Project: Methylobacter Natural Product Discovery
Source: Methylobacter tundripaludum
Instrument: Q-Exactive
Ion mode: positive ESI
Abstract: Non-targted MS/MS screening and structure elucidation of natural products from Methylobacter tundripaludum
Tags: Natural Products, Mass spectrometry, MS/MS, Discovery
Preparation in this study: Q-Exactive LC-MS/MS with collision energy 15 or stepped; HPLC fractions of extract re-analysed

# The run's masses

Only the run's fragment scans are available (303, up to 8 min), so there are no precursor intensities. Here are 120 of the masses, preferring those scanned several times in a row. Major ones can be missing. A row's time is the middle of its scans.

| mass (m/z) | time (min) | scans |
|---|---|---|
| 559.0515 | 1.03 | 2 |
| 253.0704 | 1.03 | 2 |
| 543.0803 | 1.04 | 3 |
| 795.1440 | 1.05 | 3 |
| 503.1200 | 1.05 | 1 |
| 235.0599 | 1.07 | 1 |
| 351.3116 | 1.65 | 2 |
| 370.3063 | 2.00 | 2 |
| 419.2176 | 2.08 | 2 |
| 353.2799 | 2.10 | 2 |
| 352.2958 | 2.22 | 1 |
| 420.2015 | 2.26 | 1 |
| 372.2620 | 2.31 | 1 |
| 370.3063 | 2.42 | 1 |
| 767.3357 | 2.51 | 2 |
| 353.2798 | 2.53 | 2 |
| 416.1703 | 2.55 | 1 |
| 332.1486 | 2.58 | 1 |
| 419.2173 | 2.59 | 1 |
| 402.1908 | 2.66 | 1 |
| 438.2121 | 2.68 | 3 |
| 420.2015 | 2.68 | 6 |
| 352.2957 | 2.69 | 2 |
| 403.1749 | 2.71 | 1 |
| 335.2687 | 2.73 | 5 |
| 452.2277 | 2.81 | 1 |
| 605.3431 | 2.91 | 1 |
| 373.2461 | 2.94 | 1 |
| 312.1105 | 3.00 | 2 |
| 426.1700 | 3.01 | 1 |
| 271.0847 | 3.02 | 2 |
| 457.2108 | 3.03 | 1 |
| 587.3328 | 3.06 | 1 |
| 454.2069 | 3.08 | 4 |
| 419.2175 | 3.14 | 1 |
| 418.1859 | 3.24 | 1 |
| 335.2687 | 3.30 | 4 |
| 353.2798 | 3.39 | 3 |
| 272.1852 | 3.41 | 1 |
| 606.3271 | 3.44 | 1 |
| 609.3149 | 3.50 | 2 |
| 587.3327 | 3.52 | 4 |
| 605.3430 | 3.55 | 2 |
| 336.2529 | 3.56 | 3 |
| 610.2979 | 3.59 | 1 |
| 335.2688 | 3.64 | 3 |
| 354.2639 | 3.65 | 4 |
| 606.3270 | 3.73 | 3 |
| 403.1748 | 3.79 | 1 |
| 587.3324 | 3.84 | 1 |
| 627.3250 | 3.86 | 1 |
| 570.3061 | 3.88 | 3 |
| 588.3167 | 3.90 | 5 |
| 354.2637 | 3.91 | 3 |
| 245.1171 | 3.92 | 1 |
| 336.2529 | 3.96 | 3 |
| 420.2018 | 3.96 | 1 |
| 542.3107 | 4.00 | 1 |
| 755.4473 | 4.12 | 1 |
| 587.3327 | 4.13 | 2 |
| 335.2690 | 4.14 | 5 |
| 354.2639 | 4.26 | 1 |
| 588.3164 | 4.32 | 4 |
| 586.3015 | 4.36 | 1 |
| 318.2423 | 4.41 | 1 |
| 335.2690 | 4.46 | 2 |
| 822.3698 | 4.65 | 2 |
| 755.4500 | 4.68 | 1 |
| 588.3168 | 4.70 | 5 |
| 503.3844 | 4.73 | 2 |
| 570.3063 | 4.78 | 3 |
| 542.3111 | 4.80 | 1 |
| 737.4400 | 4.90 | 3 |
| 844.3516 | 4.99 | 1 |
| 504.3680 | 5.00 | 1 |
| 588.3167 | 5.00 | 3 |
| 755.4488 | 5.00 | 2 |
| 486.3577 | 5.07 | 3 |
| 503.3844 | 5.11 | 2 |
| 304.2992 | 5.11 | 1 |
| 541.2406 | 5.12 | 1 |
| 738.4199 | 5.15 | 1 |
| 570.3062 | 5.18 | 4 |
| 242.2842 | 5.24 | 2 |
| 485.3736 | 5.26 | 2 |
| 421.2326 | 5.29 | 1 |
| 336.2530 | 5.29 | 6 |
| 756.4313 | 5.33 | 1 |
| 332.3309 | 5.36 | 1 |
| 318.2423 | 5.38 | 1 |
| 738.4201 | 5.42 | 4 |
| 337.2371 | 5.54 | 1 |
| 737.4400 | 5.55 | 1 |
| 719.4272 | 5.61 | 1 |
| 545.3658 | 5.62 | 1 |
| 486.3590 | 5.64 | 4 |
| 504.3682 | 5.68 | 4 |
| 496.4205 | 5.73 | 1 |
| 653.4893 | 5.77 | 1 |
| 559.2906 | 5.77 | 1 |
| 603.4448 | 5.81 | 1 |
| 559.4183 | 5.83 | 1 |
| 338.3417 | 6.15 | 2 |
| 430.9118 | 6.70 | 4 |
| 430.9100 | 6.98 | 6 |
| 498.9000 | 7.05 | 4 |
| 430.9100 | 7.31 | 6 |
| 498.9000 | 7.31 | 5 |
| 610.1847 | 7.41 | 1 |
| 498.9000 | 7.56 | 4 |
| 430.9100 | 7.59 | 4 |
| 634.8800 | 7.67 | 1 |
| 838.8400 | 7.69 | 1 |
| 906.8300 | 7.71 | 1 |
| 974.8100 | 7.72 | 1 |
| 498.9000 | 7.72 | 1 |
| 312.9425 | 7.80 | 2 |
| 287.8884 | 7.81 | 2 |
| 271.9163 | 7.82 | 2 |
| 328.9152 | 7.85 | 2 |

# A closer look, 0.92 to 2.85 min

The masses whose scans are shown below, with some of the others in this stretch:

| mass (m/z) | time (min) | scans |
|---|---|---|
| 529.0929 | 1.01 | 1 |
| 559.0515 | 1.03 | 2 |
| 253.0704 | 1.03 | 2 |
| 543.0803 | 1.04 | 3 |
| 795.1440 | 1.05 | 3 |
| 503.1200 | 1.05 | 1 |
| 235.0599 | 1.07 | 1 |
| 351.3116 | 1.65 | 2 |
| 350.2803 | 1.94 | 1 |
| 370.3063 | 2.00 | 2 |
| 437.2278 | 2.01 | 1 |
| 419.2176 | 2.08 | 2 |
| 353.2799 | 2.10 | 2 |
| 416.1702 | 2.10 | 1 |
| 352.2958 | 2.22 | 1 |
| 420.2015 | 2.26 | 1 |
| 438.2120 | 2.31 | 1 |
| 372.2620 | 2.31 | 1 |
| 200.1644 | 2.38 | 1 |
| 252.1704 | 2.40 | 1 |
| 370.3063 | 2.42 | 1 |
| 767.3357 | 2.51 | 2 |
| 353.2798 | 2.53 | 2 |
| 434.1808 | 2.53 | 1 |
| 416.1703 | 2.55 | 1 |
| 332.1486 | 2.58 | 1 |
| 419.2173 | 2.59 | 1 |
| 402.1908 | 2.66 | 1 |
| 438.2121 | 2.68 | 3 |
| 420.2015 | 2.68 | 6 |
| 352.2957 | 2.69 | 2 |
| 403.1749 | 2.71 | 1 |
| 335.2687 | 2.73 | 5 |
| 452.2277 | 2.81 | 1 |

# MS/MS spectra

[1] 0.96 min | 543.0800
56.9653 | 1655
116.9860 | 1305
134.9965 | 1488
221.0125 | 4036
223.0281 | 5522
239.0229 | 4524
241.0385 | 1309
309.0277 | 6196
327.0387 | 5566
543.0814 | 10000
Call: Candidate ion formulas, none certain: C22H23O14S+ 0.51. If right, neutral C22H22O14S, [M+H]+. If C22H23O14S+: assigned product ions: 327.0387 C10H15O10S+, 309.0277 C10H13O9S+, 241.0385 C7H13O7S+, 239.0229 C7H11O7S+, 223.0281 C7H11O6S+, 221.0125 C7H9O6S+.

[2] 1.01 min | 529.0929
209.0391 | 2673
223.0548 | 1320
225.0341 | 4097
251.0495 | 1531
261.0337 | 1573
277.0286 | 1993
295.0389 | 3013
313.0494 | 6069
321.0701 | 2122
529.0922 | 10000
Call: Candidate ion formulas, none certain: C23H26ClO10S+ 0.20.

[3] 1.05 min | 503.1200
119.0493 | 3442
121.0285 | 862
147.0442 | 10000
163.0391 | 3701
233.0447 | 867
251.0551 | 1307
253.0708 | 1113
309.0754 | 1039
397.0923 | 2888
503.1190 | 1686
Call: Candidate ion formulas, none certain: C24H23O12+ 0.83. If C24H23O12+: assigned product ions: 397.0923 C21H17O8+, 309.0754 C18H13O5+, 253.0708 C12H13O6+, 251.0551 C12H11O6+, 233.0447 C12H9O5+, 163.0391 C9H7O3+, 147.0442 C9H7O2+, 121.0285 C7H5O2+, 119.0493 C8H7O+.

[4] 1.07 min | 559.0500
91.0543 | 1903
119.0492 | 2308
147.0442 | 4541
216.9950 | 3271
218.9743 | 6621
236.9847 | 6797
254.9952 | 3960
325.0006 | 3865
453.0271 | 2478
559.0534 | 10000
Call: Fragments with one fitting formula: 91.0543 C7H7+. Often a marker: 91.0543 (benzyl or tropylium); isomers are possible. Candidate ion formulas, none certain: C16H19N2O20+ 0.11.

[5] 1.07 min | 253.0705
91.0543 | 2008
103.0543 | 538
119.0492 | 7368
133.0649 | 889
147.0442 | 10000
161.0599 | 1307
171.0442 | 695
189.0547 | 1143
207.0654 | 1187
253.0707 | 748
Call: C12H13O6+; most likely C12H12O6 as [M+H]+. No structure assigned. (p = 0.88).
Peak formulas, by exact mass:
- m/z 91.0543 C7H7+
- m/z 103.0543 C8H7+
- m/z 119.0492 C8H7O+
- m/z 133.0649 C9H9O+
- m/z 147.0442 C9H7O2+
- m/z 161.0599 C10H9O2+ (loss of C2H4O4)
- m/z 171.0442 C11H7O2+
- m/z 189.0547 C11H9O3+ (loss of CH2O2 + H2O)
- m/z 207.0654 C11H11O4+ (loss of CH2O2)
- m/z 253.0707 C12H13O6+ precursor

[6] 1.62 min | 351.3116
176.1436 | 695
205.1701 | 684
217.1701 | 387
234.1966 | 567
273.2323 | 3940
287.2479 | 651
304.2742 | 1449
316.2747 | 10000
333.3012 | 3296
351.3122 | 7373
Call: C20H39N4O+; most likely C20H38N4O as [M+H]+. No structure assigned. (p = 0.89).
Peak formulas, by exact mass:
- m/z 176.1436 C12H18N+
- m/z 205.1701 C13H21N2+
- m/z 234.1966 C14H24N3+
- m/z 273.2323 C18H29N2+
- m/z 287.2479 C19H31N2+
- m/z 304.2742 C19H34N3+ (loss of CH5NO)
- m/z 316.2747 C20H34N3+ (loss of H2O + NH3)
- m/z 333.3012 C20H37N4+ (loss of H2O)
- m/z 351.3122 C20H39N4O+ precursor

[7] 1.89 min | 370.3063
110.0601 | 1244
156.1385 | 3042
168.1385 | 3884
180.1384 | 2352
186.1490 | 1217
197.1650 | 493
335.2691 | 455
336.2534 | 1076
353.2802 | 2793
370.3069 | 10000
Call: C20H40N3O3+; most likely C20H39N3O3 as [M+H]+. No structure assigned. (p = 0.80).
Peak formulas, by exact mass:
- m/z 110.0601 C6H8NO+
- m/z 156.1385 C9H18NO+
- m/z 180.1384 C11H18NO+
- m/z 186.1490 C10H20NO2+
- m/z 197.1650 C11H21N2O+
- m/z 335.2691 C20H35N2O2+ (loss of H2O + NH3)
- m/z 353.2802 C20H37N2O3+ (loss of NH3)
- m/z 370.3069 C20H40N3O3+ precursor

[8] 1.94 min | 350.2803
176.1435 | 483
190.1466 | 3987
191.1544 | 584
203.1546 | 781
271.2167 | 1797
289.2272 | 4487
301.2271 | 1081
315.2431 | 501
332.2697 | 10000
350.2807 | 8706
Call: C20H36N3O2+; most likely C20H35N3O2 as [M+H]+. No structure assigned. (p = 0.83).
Peak formulas, by exact mass:
- m/z 176.1435 C12H18N+
- m/z 190.1466 C12H18N2+•
- m/z 191.1544 C12H19N2+
- m/z 203.1546 C13H19N2+
- m/z 271.2167 C18H27N2+
- m/z 289.2272 C18H29N2O+ (loss of C2H7NO)
- m/z 301.2271 C19H29N2O+
- m/z 315.2431 C20H31N2O+ (loss of H2O + NH3)
- m/z 332.2697 C20H34N3O+ (loss of H2O)
- m/z 350.2807 C20H36N3O2+ precursor

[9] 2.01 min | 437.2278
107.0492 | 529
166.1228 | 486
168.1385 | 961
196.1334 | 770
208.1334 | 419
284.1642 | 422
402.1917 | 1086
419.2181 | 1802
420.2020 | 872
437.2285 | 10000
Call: C22H33N2O7+; most likely C22H32N2O7 as [M+H]+. No structure assigned. (p = 0.72).
Peak formulas, by exact mass:
- m/z 107.0492 C7H7O+
- m/z 166.1228 C10H16NO+
- m/z 196.1334 C11H18NO2+
- m/z 208.1334 C12H18NO2+
- m/z 284.1642 C18H22NO2+
- m/z 402.1917 C22H28NO6+ (loss of H2O + NH3)
- m/z 419.2181 C22H31N2O6+ (loss of H2O)
- m/z 420.2020 C22H30NO7+ (loss of NH3)
- m/z 437.2285 C22H33N2O7+ precursor

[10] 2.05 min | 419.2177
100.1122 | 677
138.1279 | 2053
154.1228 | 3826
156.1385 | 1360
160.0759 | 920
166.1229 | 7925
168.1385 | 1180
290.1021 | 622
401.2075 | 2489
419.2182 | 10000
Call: Elutes with scan 9, and together they fit one molecule, C22H32N2O7, as [M+H]+ there and [M+H-H2O]+ here. That would make the ion C22H31N2O6+.
Peak formulas, by exact mass:
- m/z 100.1122 C6H14N+
- m/z 138.1279 C9H16N+
- m/z 154.1228 C9H16NO+
- m/z 156.1385 C9H18NO+
- m/z 160.0759 C10H10NO+
- m/z 166.1229 C10H16NO+
- m/z 290.1021 C15H16NO5+
- m/z 401.2075 C22H29N2O5+ (loss of H2O)
- m/z 419.2182 C22H31N2O6+ precursor

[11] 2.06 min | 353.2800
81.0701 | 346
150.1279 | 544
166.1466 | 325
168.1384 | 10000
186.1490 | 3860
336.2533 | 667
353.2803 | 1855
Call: Composition C20H37N2O3+; not identified further. (p = 1.00).
Peak formulas, by exact mass:
- m/z 150.1279 C10H16N+
- m/z 186.1490 C10H20NO2+
- m/z 336.2533 C20H34NO3+ (loss of NH3)
- m/z 353.2803 C20H37N2O3+ precursor

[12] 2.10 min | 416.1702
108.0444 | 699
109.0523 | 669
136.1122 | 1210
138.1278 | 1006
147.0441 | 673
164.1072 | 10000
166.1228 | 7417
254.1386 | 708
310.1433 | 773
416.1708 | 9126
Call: C22H26NO7+; most likely C22H25NO7 as [M+H]+. No structure assigned. (p = 0.85).
Peak formulas, by exact mass:
- m/z 108.0444 C6H6NO+
- m/z 136.1122 C9H14N+
- m/z 138.1278 C9H16N+
- m/z 147.0441 C9H7O2+
- m/z 164.1072 C10H14NO+
- m/z 166.1228 C10H16NO+
- m/z 254.1386 C13H20NO4+
- m/z 310.1433 C19H20NO3+
- m/z 416.1708 C22H26NO7+ precursor

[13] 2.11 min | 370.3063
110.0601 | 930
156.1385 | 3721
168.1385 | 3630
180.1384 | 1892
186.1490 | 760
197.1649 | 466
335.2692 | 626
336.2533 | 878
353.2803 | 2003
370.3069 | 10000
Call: C20H40N3O3+; most likely C20H39N3O3 as [M+H]+. No structure assigned. (p = 0.80).
Peak formulas, by exact mass:
- m/z 110.0601 C6H8NO+
- m/z 156.1385 C9H18NO+
- m/z 180.1384 C11H18NO+
- m/z 186.1490 C10H20NO2+
- m/z 197.1649 C11H21N2O+
- m/z 335.2692 C20H35N2O2+ (loss of H2O + NH3)
- m/z 353.2803 C20H37N2O3+ (loss of NH3)
- m/z 370.3069 C20H40N3O3+ precursor

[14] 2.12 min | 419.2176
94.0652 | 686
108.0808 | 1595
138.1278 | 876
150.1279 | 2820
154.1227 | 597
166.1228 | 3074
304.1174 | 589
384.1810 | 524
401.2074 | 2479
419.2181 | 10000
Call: Elutes with scan 9, and together they fit one molecule, C22H32N2O7, as [M+H]+ there and [M+H-H2O]+ here. The ion is then C22H31N2O6+.
Peak formulas, by exact mass:
- m/z 94.0652 C6H8N+
- m/z 108.0808 C7H10N+
- m/z 138.1278 C9H16N+
- m/z 150.1279 C10H16N+
- m/z 154.1227 C9H16NO+
- m/z 166.1228 C10H16NO+
- m/z 304.1174 C16H18NO5+
- m/z 384.1810 C22H26NO5+ (loss of H2O + NH3)
- m/z 401.2074 C22H29N2O5+ (loss of H2O)
- m/z 419.2181 C22H31N2O6+ precursor

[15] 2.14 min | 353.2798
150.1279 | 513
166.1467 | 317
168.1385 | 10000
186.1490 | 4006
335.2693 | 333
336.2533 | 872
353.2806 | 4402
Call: Composition C20H37N2O3+; not identified further. (p = 1.00).
Peak formulas, by exact mass:
- m/z 150.1279 C10H16N+
- m/z 186.1490 C10H20NO2+
- m/z 336.2533 C20H34NO3+ (loss of NH3)
- m/z 353.2806 C20H37N2O3+ precursor

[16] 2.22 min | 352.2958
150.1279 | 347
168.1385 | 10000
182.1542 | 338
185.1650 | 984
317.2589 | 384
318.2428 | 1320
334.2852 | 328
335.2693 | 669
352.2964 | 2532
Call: Composition C20H38N3O2+; not identified further. (p = 0.99).
Peak formulas, by exact mass:
- m/z 185.1650 C10H21N2O+
- m/z 335.2693 C20H35N2O2+ (loss of NH3)
- m/z 352.2964 C20H38N3O2+ precursor

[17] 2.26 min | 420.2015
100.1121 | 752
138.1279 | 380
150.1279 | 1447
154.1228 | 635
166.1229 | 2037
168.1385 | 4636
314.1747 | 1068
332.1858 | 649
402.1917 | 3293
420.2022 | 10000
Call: Composition C22H30NO7+; not identified further. (p = 0.98).
Peak formulas, by exact mass:
- m/z 100.1121 C6H14N+
- m/z 138.1279 C9H16N+
- m/z 150.1279 C10H16N+
- m/z 154.1228 C9H16NO+
- m/z 166.1229 C10H16NO+
- m/z 314.1747 C19H24NO3+
- m/z 332.1858 C19H26NO4+ (loss of C3H4O3)
- m/z 402.1917 C22H28NO6+ (loss of H2O)
- m/z 420.2022 C22H30NO7+ precursor

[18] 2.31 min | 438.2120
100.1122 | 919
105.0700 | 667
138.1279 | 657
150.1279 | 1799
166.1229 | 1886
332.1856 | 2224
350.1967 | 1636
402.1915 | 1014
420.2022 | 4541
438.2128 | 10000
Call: Composition C22H32NO8+; not identified further. (p = 0.98).
Peak formulas, by exact mass:
- m/z 100.1122 C6H14N+
- m/z 105.0700 C8H9+
- m/z 138.1279 C9H16N+
- m/z 150.1279 C10H16N+
- m/z 166.1229 C10H16NO+
- m/z 332.1856 C19H26NO4+
- m/z 350.1967 C19H28NO5+ (loss of C3H4O3)
- m/z 402.1915 C22H28NO6+ (loss of 2 H2O)
- m/z 420.2022 C22H30NO7+ (loss of H2O)
- m/z 438.2128 C22H32NO8+ precursor

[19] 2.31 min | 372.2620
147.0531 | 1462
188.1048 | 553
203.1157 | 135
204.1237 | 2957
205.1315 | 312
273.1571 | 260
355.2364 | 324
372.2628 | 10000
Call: Tentative composition C20H35N3NaO2+. (p = 0.52).
Peak formulas, by exact mass:
- m/z 147.0531 C6H8N2NaO+
- m/z 188.1048 C10H15NNaO+
- m/z 203.1157 C10H16N2NaO+
- m/z 205.1315 C10H18N2NaO+
- m/z 273.1571 C14H22N2NaO2+ (loss of C6H13N)
- m/z 355.2364 C20H32N2NaO2+ (loss of NH3)
- m/z 372.2628 C20H35N3NaO2+ precursor

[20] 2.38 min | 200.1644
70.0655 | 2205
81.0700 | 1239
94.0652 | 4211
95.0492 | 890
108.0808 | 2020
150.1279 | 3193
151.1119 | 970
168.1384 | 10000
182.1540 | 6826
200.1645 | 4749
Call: Composition C11H22NO2+; not identified further. (p = 0.97).
Peak formulas, by exact mass:
- m/z 70.0655 C4H8N+
- m/z 81.0700 C6H9+
- m/z 94.0652 C6H8N+
- m/z 95.0492 C6H7O+
- m/z 108.0808 C7H10N+
- m/z 150.1279 C10H16N+
- m/z 151.1119 C10H15O+
- m/z 182.1540 C11H20NO+ (loss of H2O)
- m/z 200.1645 C11H22NO2+ precursor

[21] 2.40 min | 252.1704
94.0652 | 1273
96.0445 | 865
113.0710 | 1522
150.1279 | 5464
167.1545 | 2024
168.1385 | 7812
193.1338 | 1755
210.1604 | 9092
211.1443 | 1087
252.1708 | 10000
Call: C13H22N3O2+; most likely C13H21N3O2 as [M+H]+. No structure assigned. (p = 0.85).
Peak formulas, by exact mass:
- m/z 94.0652 C6H8N+
- m/z 96.0445 C5H6NO+
- m/z 113.0710 C5H9N2O+
- m/z 150.1279 C10H16N+
- m/z 167.1545 C10H19N2+ (loss of C3H3NO2)
- m/z 193.1338 C11H17N2O+ (loss of C2H5NO)
- m/z 210.1604 C11H20N3O+ (loss of C2H2O)
- m/z 211.1443 C11H19N2O2+ (loss of C2H3N)
- m/z 252.1708 C13H22N3O2+ precursor

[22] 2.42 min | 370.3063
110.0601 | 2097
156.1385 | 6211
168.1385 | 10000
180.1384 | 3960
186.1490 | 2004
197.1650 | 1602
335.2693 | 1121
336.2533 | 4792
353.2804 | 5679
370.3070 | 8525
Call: C20H40N3O3+; most likely C20H39N3O3 as [M+H]+. No structure assigned. (p = 0.80).
Peak formulas, by exact mass:
- m/z 110.0601 C6H8NO+
- m/z 156.1385 C9H18NO+
- m/z 180.1384 C11H18NO+
- m/z 186.1490 C10H20NO2+
- m/z 197.1650 C11H21N2O+
- m/z 335.2693 C20H35N2O2+ (loss of H2O + NH3)
- m/z 353.2804 C20H37N2O3+ (loss of NH3)
- m/z 370.3070 C20H40N3O3+ precursor

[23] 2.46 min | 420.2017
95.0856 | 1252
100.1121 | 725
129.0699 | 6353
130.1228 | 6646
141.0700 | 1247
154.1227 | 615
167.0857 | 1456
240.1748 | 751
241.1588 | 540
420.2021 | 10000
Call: Composition C22H30NO7+; not identified further. (p = 0.93).
Peak formulas, by exact mass:
- m/z 95.0856 C7H11+
- m/z 100.1121 C6H14N+
- m/z 129.0699 C10H9+
- m/z 130.1228 C7H16NO+
- m/z 141.0700 C11H9+
- m/z 154.1227 C9H16NO+
- m/z 167.0857 C13H11+
- m/z 240.1748 C17H22N+
- m/z 241.1588 C17H21O+
- m/z 420.2021 C22H30NO7+ precursor

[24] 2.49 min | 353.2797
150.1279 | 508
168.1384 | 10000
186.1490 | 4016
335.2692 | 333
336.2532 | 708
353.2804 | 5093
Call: Composition C20H37N2O3+; not identified further. (p = 1.00).
Peak formulas, by exact mass:
- m/z 150.1279 C10H16N+
- m/z 186.1490 C10H20NO2+
- m/z 336.2532 C20H34NO3+ (loss of NH3)
- m/z 353.2804 C20H37N2O3+ precursor

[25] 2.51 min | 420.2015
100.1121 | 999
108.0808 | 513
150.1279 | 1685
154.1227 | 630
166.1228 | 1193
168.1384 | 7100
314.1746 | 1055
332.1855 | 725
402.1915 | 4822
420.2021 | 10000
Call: C22H30NO7+; most likely C22H29NO7 as [M+H]+. No structure assigned. (p = 0.84).
Peak formulas, by exact mass:
- m/z 100.1121 C6H14N+
- m/z 108.0808 C7H10N+
- m/z 150.1279 C10H16N+
- m/z 154.1227 C9H16NO+
- m/z 166.1228 C10H16NO+
- m/z 314.1746 C19H24NO3+
- m/z 332.1855 C19H26NO4+ (loss of C3H4O3)
- m/z 402.1915 C22H28NO6+ (loss of H2O)
- m/z 420.2021 C22H30NO7+ precursor

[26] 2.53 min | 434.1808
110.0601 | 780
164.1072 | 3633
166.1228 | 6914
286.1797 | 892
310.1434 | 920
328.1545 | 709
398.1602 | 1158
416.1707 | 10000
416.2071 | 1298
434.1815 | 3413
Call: Composition C22H28NO8+; not identified further. (p = 0.91).
Peak formulas, by exact mass:
- m/z 110.0601 C6H8NO+
- m/z 164.1072 C10H14NO+
- m/z 166.1228 C10H16NO+
- m/z 286.1797 C18H24NO2+
- m/z 310.1434 C19H20NO3+
- m/z 328.1545 C19H22NO4+
- m/z 398.1602 C22H24NO6+ (loss of 2 H2O)
- m/z 416.1707 C22H26NO7+ (loss of H2O)
- m/z 434.1815 C22H28NO8+ precursor

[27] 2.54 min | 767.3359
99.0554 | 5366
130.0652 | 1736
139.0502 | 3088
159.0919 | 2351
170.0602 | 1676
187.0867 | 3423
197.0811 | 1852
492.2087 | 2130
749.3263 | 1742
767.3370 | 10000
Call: Tentative composition C36H47N8O11+. (p = 0.57).
Peak formulas, by exact mass:
- m/z 99.0554 C4H7N2O+
- m/z 130.0652 C9H8N+
- m/z 139.0502 C6H7N2O2+
- m/z 159.0919 C10H11N2+
- m/z 170.0602 C11H8NO+
- m/z 187.0867 C11H11N2O+
- m/z 197.0811 C10H13O4+
- m/z 492.2087 C22H30N5O8+
- m/z 749.3263 C36H45N8O10+ (loss of H2O)
- m/z 767.3370 C36H47N8O11+ precursor

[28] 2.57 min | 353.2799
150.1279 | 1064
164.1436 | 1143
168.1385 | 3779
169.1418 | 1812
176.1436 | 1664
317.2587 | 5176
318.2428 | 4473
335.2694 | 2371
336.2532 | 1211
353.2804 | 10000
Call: C20H37N2O3+; most likely C20H36N2O3 as [M+H]+. No structure assigned. (p = 0.90).
Peak formulas, by exact mass:
- m/z 150.1279 C10H16N+
- m/z 164.1436 C11H18N+
- m/z 176.1436 C12H18N+
- m/z 317.2587 C20H33N2O+ (loss of 2 H2O)
- m/z 318.2428 C20H32NO2+ (loss of H2O + NH3)
- m/z 335.2694 C20H35N2O2+ (loss of H2O)
- m/z 336.2532 C20H34NO3+ (loss of NH3)
- m/z 353.2804 C20H37N2O3+ precursor

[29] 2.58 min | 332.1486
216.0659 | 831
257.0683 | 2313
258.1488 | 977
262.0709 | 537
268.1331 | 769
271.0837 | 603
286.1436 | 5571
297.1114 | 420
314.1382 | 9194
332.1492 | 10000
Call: C18H22NO5+; most likely C18H21NO5 as [M+H]+. No structure assigned. (p = 0.91).
Peak formulas, by exact mass:
- m/z 216.0659 C12H10NO3+
- m/z 257.0683 C14H11NO4+•
- m/z 258.1488 C16H20NO2+ (loss of C2H2O3)
- m/z 262.0709 C13H12NO5+ (loss of C5H10)
- m/z 268.1331 C17H18NO2+ (loss of CH2O2 + H2O)
- m/z 286.1436 C17H20NO3+ (loss of CH2O2)
- m/z 297.1114 C18H17O4+ (loss of H2O + NH3)
- m/z 314.1382 C18H20NO4+ (loss of H2O)
- m/z 332.1492 C18H22NO5+ precursor

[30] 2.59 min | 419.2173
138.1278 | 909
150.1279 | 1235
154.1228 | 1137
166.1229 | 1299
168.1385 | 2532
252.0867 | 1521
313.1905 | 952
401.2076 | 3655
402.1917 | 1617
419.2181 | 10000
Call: Composition C22H31N2O6+; not identified further. (p = 0.95).
Peak formulas, by exact mass:
- m/z 138.1278 C9H16N+
- m/z 150.1279 C10H16N+
- m/z 154.1228 C9H16NO+
- m/z 166.1229 C10H16NO+
- m/z 252.0867 C12H14NO5+
- m/z 313.1905 C19H25N2O2+
- m/z 401.2076 C22H29N2O5+ (loss of H2O)
- m/z 402.1917 C22H28NO6+ (loss of NH3)
- m/z 419.2181 C22H31N2O6+ precursor

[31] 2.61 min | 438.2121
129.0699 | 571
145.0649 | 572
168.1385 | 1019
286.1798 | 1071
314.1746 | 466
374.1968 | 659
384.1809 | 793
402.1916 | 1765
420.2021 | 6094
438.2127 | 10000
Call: C22H32NO8+; most likely C22H31NO8 as [M+H]+. No structure assigned. (p = 0.92).
Peak formulas, by exact mass:
- m/z 129.0699 C10H9+
- m/z 145.0649 C10H9O+
- m/z 286.1798 C18H24NO2+
- m/z 314.1746 C19H24NO3+
- m/z 374.1968 C21H28NO5+ (loss of CH2O2 + H2O)
- m/z 384.1809 C22H26NO5+ (loss of 3 H2O)
- m/z 402.1916 C22H28NO6+ (loss of 2 H2O)
- m/z 420.2021 C22H30NO7+ (loss of H2O)
- m/z 438.2127 C22H32NO8+ precursor

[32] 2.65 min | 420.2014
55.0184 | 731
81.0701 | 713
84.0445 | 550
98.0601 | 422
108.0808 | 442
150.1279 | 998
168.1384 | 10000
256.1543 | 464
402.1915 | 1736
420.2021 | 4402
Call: Comes out with scan 31, and the two masses fit one molecule, C22H31NO8, as [M+H]+ there and [M+H-H2O]+ here. So this ion is probably C22H30NO7+.
Peak formulas, by exact mass:
- m/z 55.0184 C3H3O+
- m/z 81.0701 C6H9+
- m/z 84.0445 C4H6NO+
- m/z 98.0601 C5H8NO+
- m/z 108.0808 C7H10N+
- m/z 150.1279 C10H16N+
- m/z 256.1543 C13H22NO4+
- m/z 402.1915 C22H28NO6+ (loss of H2O)
- m/z 420.2021 C22H30NO7+ precursor

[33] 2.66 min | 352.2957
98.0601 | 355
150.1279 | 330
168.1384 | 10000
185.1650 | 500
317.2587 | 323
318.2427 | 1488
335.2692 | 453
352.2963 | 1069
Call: Composition C20H38N3O2+; not identified further. (p = 0.99).
Peak formulas, by exact mass:
- m/z 185.1650 C10H21N2O+
- m/z 335.2692 C20H35N2O2+ (loss of NH3)
- m/z 352.2963 C20H38N3O2+ precursor

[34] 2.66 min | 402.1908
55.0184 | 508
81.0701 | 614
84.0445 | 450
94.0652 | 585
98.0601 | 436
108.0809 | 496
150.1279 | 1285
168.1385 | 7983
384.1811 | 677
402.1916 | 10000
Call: Appears at about the same time as scan 25, and together they fit one molecule, C22H29NO7, as [M+H]+ there and [M+H-H2O]+ here. So this ion is probably C22H28NO6+.
Peak formulas, by exact mass:
- m/z 55.0184 C3H3O+
- m/z 81.0701 C6H9+
- m/z 84.0445 C4H6NO+
- m/z 94.0652 C6H8N+
- m/z 98.0601 C5H8NO+
- m/z 108.0809 C7H10N+
- m/z 150.1279 C10H16N+
- m/z 384.1811 C22H26NO5+ (loss of H2O)
- m/z 402.1916 C22H28NO6+ precursor

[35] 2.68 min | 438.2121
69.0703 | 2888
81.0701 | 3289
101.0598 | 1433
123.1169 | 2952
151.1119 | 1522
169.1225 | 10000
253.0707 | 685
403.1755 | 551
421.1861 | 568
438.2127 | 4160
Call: C22H32NO8+; most likely C22H28O8 as [M+NH4]+. No structure assigned. (p = 0.87).
Peak formulas, by exact mass:
- m/z 69.0703 C5H9+
- m/z 81.0701 C6H9+
- m/z 101.0598 C5H9O2+
- m/z 123.1169 C9H15+
- m/z 151.1119 C10H15O+
- m/z 169.1225 C10H17O2+
- m/z 253.0707 C12H13O6+
- m/z 403.1755 C22H27O7+ (loss of H2O + NH3)
- m/z 421.1861 C22H29O8+ (loss of NH3)
- m/z 438.2127 C22H32NO8+ precursor

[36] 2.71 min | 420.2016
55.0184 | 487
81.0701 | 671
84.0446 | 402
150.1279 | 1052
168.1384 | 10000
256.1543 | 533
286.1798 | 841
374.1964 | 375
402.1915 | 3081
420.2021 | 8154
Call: Elutes with scan 31, and together they fit one molecule, C22H31NO8, as [M+H]+ there and [M+H-H2O]+ here. That would make the ion C22H30NO7+.
Peak formulas, by exact mass:
- m/z 55.0184 C3H3O+
- m/z 81.0701 C6H9+
- m/z 84.0446 C4H6NO+
- m/z 150.1279 C10H16N+
- m/z 256.1543 C13H22NO4+
- m/z 286.1798 C18H24NO2+
- m/z 402.1915 C22H28NO6+ (loss of H2O)
- m/z 420.2021 C22H30NO7+ precursor

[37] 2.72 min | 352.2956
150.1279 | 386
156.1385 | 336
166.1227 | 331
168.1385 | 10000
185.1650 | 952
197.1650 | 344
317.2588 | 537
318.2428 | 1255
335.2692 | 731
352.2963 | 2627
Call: Composition C20H38N3O2+; not identified further. (p = 0.99).
Peak formulas, by exact mass:
- m/z 185.1650 C10H21N2O+
- m/z 317.2588 C20H33N2O+ (loss of H2O + NH3)
- m/z 335.2692 C20H35N2O2+ (loss of NH3)
- m/z 352.2963 C20H38N3O2+ precursor

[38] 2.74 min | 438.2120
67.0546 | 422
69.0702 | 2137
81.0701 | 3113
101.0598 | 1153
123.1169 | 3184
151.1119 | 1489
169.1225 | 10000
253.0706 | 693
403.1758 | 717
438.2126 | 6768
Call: Tentative composition C22H32NO8+. (p = 0.90).
Peak formulas, by exact mass:
- m/z 67.0546 C5H7+
- m/z 69.0702 C5H9+
- m/z 81.0701 C6H9+
- m/z 101.0598 C5H9O2+
- m/z 123.1169 C9H15+
- m/z 151.1119 C10H15O+
- m/z 169.1225 C10H17O2+
- m/z 253.0706 C12H13O6+
- m/z 403.1758 C22H27O7+ (loss of H2O + NH3)
- m/z 438.2126 C22H32NO8+ precursor

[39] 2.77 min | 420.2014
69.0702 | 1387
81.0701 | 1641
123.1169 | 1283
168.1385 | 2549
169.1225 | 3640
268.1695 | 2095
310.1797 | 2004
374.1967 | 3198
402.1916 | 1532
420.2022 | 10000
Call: Comes out with scan 31, and together they fit one molecule, C22H31NO8, as [M+H]+ there and [M+H-H2O]+ here. So this ion is probably C22H30NO7+.
Peak formulas, by exact mass:
- m/z 69.0702 C5H9+
- m/z 81.0701 C6H9+
- m/z 123.1169 C9H15+
- m/z 169.1225 C10H17O2+
- m/z 268.1695 C18H22NO+
- m/z 310.1797 C20H24NO2+
- m/z 374.1967 C21H28NO5+ (loss of CH2O2)
- m/z 402.1916 C22H28NO6+ (loss of H2O)
- m/z 420.2022 C22H30NO7+ precursor

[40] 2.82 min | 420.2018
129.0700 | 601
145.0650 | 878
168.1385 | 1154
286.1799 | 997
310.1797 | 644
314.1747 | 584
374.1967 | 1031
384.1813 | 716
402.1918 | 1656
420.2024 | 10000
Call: This mass peaks at the same time as that of scan 31, and together they fit one molecule, C22H31NO8, as [M+H]+ there and [M+H-H2O]+ here. So this ion is probably C22H30NO7+.
Peak formulas, by exact mass:
- m/z 129.0700 C10H9+
- m/z 145.0650 C10H9O+
- m/z 286.1799 C18H24NO2+
- m/z 310.1797 C20H24NO2+
- m/z 314.1747 C19H24NO3+
- m/z 374.1967 C21H28NO5+ (loss of CH2O2)
- m/z 384.1813 C22H26NO5+ (loss of 2 H2O)
- m/z 402.1918 C22H28NO6+ (loss of H2O)
- m/z 420.2024 C22H30NO7+ precursor

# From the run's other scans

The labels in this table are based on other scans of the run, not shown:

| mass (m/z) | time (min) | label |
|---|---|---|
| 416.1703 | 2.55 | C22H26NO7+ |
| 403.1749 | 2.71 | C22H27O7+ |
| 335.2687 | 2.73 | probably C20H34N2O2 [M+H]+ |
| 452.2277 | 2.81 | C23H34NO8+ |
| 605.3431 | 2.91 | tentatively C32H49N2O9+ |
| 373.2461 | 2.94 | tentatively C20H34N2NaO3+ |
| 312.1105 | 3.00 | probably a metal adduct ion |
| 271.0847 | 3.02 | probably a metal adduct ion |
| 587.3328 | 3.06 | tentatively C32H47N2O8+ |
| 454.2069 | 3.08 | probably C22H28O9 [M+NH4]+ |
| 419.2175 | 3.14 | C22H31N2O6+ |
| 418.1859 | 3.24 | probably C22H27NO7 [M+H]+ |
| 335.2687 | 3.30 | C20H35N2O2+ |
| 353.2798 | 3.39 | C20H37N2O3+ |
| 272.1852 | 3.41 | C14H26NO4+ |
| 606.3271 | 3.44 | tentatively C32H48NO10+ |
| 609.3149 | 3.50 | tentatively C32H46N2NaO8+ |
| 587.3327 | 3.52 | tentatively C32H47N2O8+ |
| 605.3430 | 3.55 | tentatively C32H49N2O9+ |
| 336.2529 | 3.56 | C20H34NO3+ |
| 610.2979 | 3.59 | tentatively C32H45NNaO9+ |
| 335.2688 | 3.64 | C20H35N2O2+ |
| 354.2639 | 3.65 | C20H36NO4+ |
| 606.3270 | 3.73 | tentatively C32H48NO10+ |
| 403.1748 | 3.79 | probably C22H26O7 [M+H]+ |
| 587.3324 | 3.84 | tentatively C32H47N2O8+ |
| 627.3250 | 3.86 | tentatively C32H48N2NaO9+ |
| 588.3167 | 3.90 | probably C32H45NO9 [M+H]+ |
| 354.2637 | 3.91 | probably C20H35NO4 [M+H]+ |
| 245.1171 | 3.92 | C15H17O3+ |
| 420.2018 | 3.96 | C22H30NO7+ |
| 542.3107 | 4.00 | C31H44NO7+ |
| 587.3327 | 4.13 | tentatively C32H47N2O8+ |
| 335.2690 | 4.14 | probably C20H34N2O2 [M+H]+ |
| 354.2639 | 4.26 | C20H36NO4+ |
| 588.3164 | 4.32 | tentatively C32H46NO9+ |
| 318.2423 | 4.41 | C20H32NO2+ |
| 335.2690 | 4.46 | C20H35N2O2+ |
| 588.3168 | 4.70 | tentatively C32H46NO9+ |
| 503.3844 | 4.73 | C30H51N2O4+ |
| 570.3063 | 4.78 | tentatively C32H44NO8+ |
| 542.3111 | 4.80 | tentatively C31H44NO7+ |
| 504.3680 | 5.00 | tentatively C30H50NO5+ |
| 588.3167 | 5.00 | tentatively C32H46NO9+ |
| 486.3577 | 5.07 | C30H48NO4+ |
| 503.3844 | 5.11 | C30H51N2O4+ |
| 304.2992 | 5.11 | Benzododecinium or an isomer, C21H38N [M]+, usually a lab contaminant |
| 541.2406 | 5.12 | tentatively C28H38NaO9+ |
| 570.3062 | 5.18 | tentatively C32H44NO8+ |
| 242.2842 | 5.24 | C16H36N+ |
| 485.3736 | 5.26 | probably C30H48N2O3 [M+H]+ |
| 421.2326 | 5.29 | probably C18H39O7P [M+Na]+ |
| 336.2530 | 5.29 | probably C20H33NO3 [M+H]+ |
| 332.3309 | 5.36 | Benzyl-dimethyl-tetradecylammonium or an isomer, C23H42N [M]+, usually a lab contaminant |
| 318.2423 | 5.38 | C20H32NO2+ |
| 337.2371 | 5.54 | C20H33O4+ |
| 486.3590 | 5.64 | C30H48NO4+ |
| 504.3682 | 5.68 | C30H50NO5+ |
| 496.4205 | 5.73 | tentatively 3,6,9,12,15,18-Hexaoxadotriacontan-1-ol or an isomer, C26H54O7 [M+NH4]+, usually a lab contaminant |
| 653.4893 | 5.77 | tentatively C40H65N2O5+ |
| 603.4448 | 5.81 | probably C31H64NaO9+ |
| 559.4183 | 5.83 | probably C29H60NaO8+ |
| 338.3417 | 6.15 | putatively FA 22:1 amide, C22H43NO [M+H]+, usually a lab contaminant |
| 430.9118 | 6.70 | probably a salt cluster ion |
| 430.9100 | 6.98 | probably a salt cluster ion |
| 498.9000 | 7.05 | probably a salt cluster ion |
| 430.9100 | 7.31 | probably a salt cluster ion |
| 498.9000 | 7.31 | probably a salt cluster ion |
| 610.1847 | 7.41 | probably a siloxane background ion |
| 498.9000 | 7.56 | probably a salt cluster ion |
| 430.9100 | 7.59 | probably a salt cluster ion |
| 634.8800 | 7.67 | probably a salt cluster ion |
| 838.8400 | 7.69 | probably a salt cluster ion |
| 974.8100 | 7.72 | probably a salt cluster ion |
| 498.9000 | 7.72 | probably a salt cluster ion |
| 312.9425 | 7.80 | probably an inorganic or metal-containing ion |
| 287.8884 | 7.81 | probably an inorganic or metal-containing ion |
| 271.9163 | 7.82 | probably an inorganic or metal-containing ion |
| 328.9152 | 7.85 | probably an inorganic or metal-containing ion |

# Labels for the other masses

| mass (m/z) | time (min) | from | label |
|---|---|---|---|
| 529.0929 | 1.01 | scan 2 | unlabelled |
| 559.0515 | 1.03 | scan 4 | unlabelled |
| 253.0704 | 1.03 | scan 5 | probably C12H12O6 [M+H]+ |
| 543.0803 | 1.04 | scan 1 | unlabelled |
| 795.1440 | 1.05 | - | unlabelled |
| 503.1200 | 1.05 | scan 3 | unlabelled |
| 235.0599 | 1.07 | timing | probably [M+H-H2O]+ of the molecule that gives 253.0704 (C12H12O6) |
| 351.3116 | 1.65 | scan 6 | probably C20H38N4O [M+H]+ |
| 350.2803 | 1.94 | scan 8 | probably C20H35N3O2 [M+H]+ |
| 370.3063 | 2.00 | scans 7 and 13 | probably C20H39N3O3 [M+H]+ |
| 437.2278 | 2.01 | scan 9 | probably C22H32N2O7 [M+H]+ |
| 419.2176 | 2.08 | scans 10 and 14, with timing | probably [M+H-H2O]+ of the molecule that gives 437.2278 (C22H32N2O7) |
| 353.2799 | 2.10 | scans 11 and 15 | C20H37N2O3+ |
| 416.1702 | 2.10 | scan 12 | probably C22H25NO7 [M+H]+ |
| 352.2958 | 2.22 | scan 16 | C20H38N3O2+ |
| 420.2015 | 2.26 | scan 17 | C22H30NO7+ |
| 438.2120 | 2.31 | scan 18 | C22H32NO8+ |
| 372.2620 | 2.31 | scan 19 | tentatively C20H35N3NaO2+ |
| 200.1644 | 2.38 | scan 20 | C11H22NO2+ |
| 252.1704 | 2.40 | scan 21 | probably C13H21N3O2 [M+H]+ |
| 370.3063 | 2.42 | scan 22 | probably C20H39N3O3 [M+H]+ |
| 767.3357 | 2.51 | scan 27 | tentatively C36H47N8O11+ |
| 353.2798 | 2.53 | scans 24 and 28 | probably C20H36N2O3 [M+H]+ |
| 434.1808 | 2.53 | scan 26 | C22H28NO8+ |
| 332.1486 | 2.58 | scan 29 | probably C18H21NO5 [M+H]+ |
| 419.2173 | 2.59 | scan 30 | C22H31N2O6+ |
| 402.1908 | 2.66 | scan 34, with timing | probably [M+H-2H2O]+ of the molecule that gives 438.2121 (C22H31NO8) |
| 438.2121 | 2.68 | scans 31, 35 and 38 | probably C22H31NO8 [M+H]+ |
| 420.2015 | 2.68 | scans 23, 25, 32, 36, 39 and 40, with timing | probably [M+H-H2O]+ of the molecule that gives 438.2121 (C22H31NO8) |
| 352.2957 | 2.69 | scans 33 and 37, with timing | probably [M+NH4]+ of the molecule that gives 335.2687 (C20H34N2O2) |
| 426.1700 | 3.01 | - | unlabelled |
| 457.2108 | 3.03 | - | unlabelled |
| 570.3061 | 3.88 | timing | probably [M+H-H2O]+ of the molecule that gives 588.3167 (C32H45NO9) |
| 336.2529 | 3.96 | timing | probably [M+H-H2O]+ of the molecule that gives 354.2637 (C20H35NO4) |
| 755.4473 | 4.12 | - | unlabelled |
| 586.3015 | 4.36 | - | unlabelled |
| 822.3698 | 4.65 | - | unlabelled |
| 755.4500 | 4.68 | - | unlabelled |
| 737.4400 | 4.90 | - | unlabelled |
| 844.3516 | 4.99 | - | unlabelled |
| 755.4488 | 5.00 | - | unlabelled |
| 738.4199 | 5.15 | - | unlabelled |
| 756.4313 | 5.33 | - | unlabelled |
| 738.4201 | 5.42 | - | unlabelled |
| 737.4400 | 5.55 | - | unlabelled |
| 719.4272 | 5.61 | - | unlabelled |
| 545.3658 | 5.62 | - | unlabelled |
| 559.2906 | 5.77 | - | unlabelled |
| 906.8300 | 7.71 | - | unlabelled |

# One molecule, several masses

- At 1.03 min, 2 masses probably come from one molecule, C12H12O6: 253.0704 [M+H]+ and 235.0599 [M+H-H2O]+.
- At 2.01 min, 2 masses probably come from one molecule, C22H32N2O7: 437.2278 [M+H]+ and 419.2176 [M+H-H2O]+.
- At 2.68 min, 3 masses probably come from one molecule, C22H31NO8: 438.2121 [M+H]+, 420.2015 [M+H-H2O]+ and 402.1908 [M+H-2H2O]+.
- At 2.73 min, 2 masses probably come from one molecule, C20H34N2O2: 335.2687 [M+H]+ and 352.2957 [M+NH4]+.
- At 3.90 min, 2 masses probably come from one molecule, C32H45NO9: 588.3167 [M+H]+ and 570.3061 [M+H-H2O]+.
- At 3.91 min, 2 masses probably come from one molecule, C20H35NO4: 354.2637 [M+H]+ and 336.2529 [M+H-H2O]+.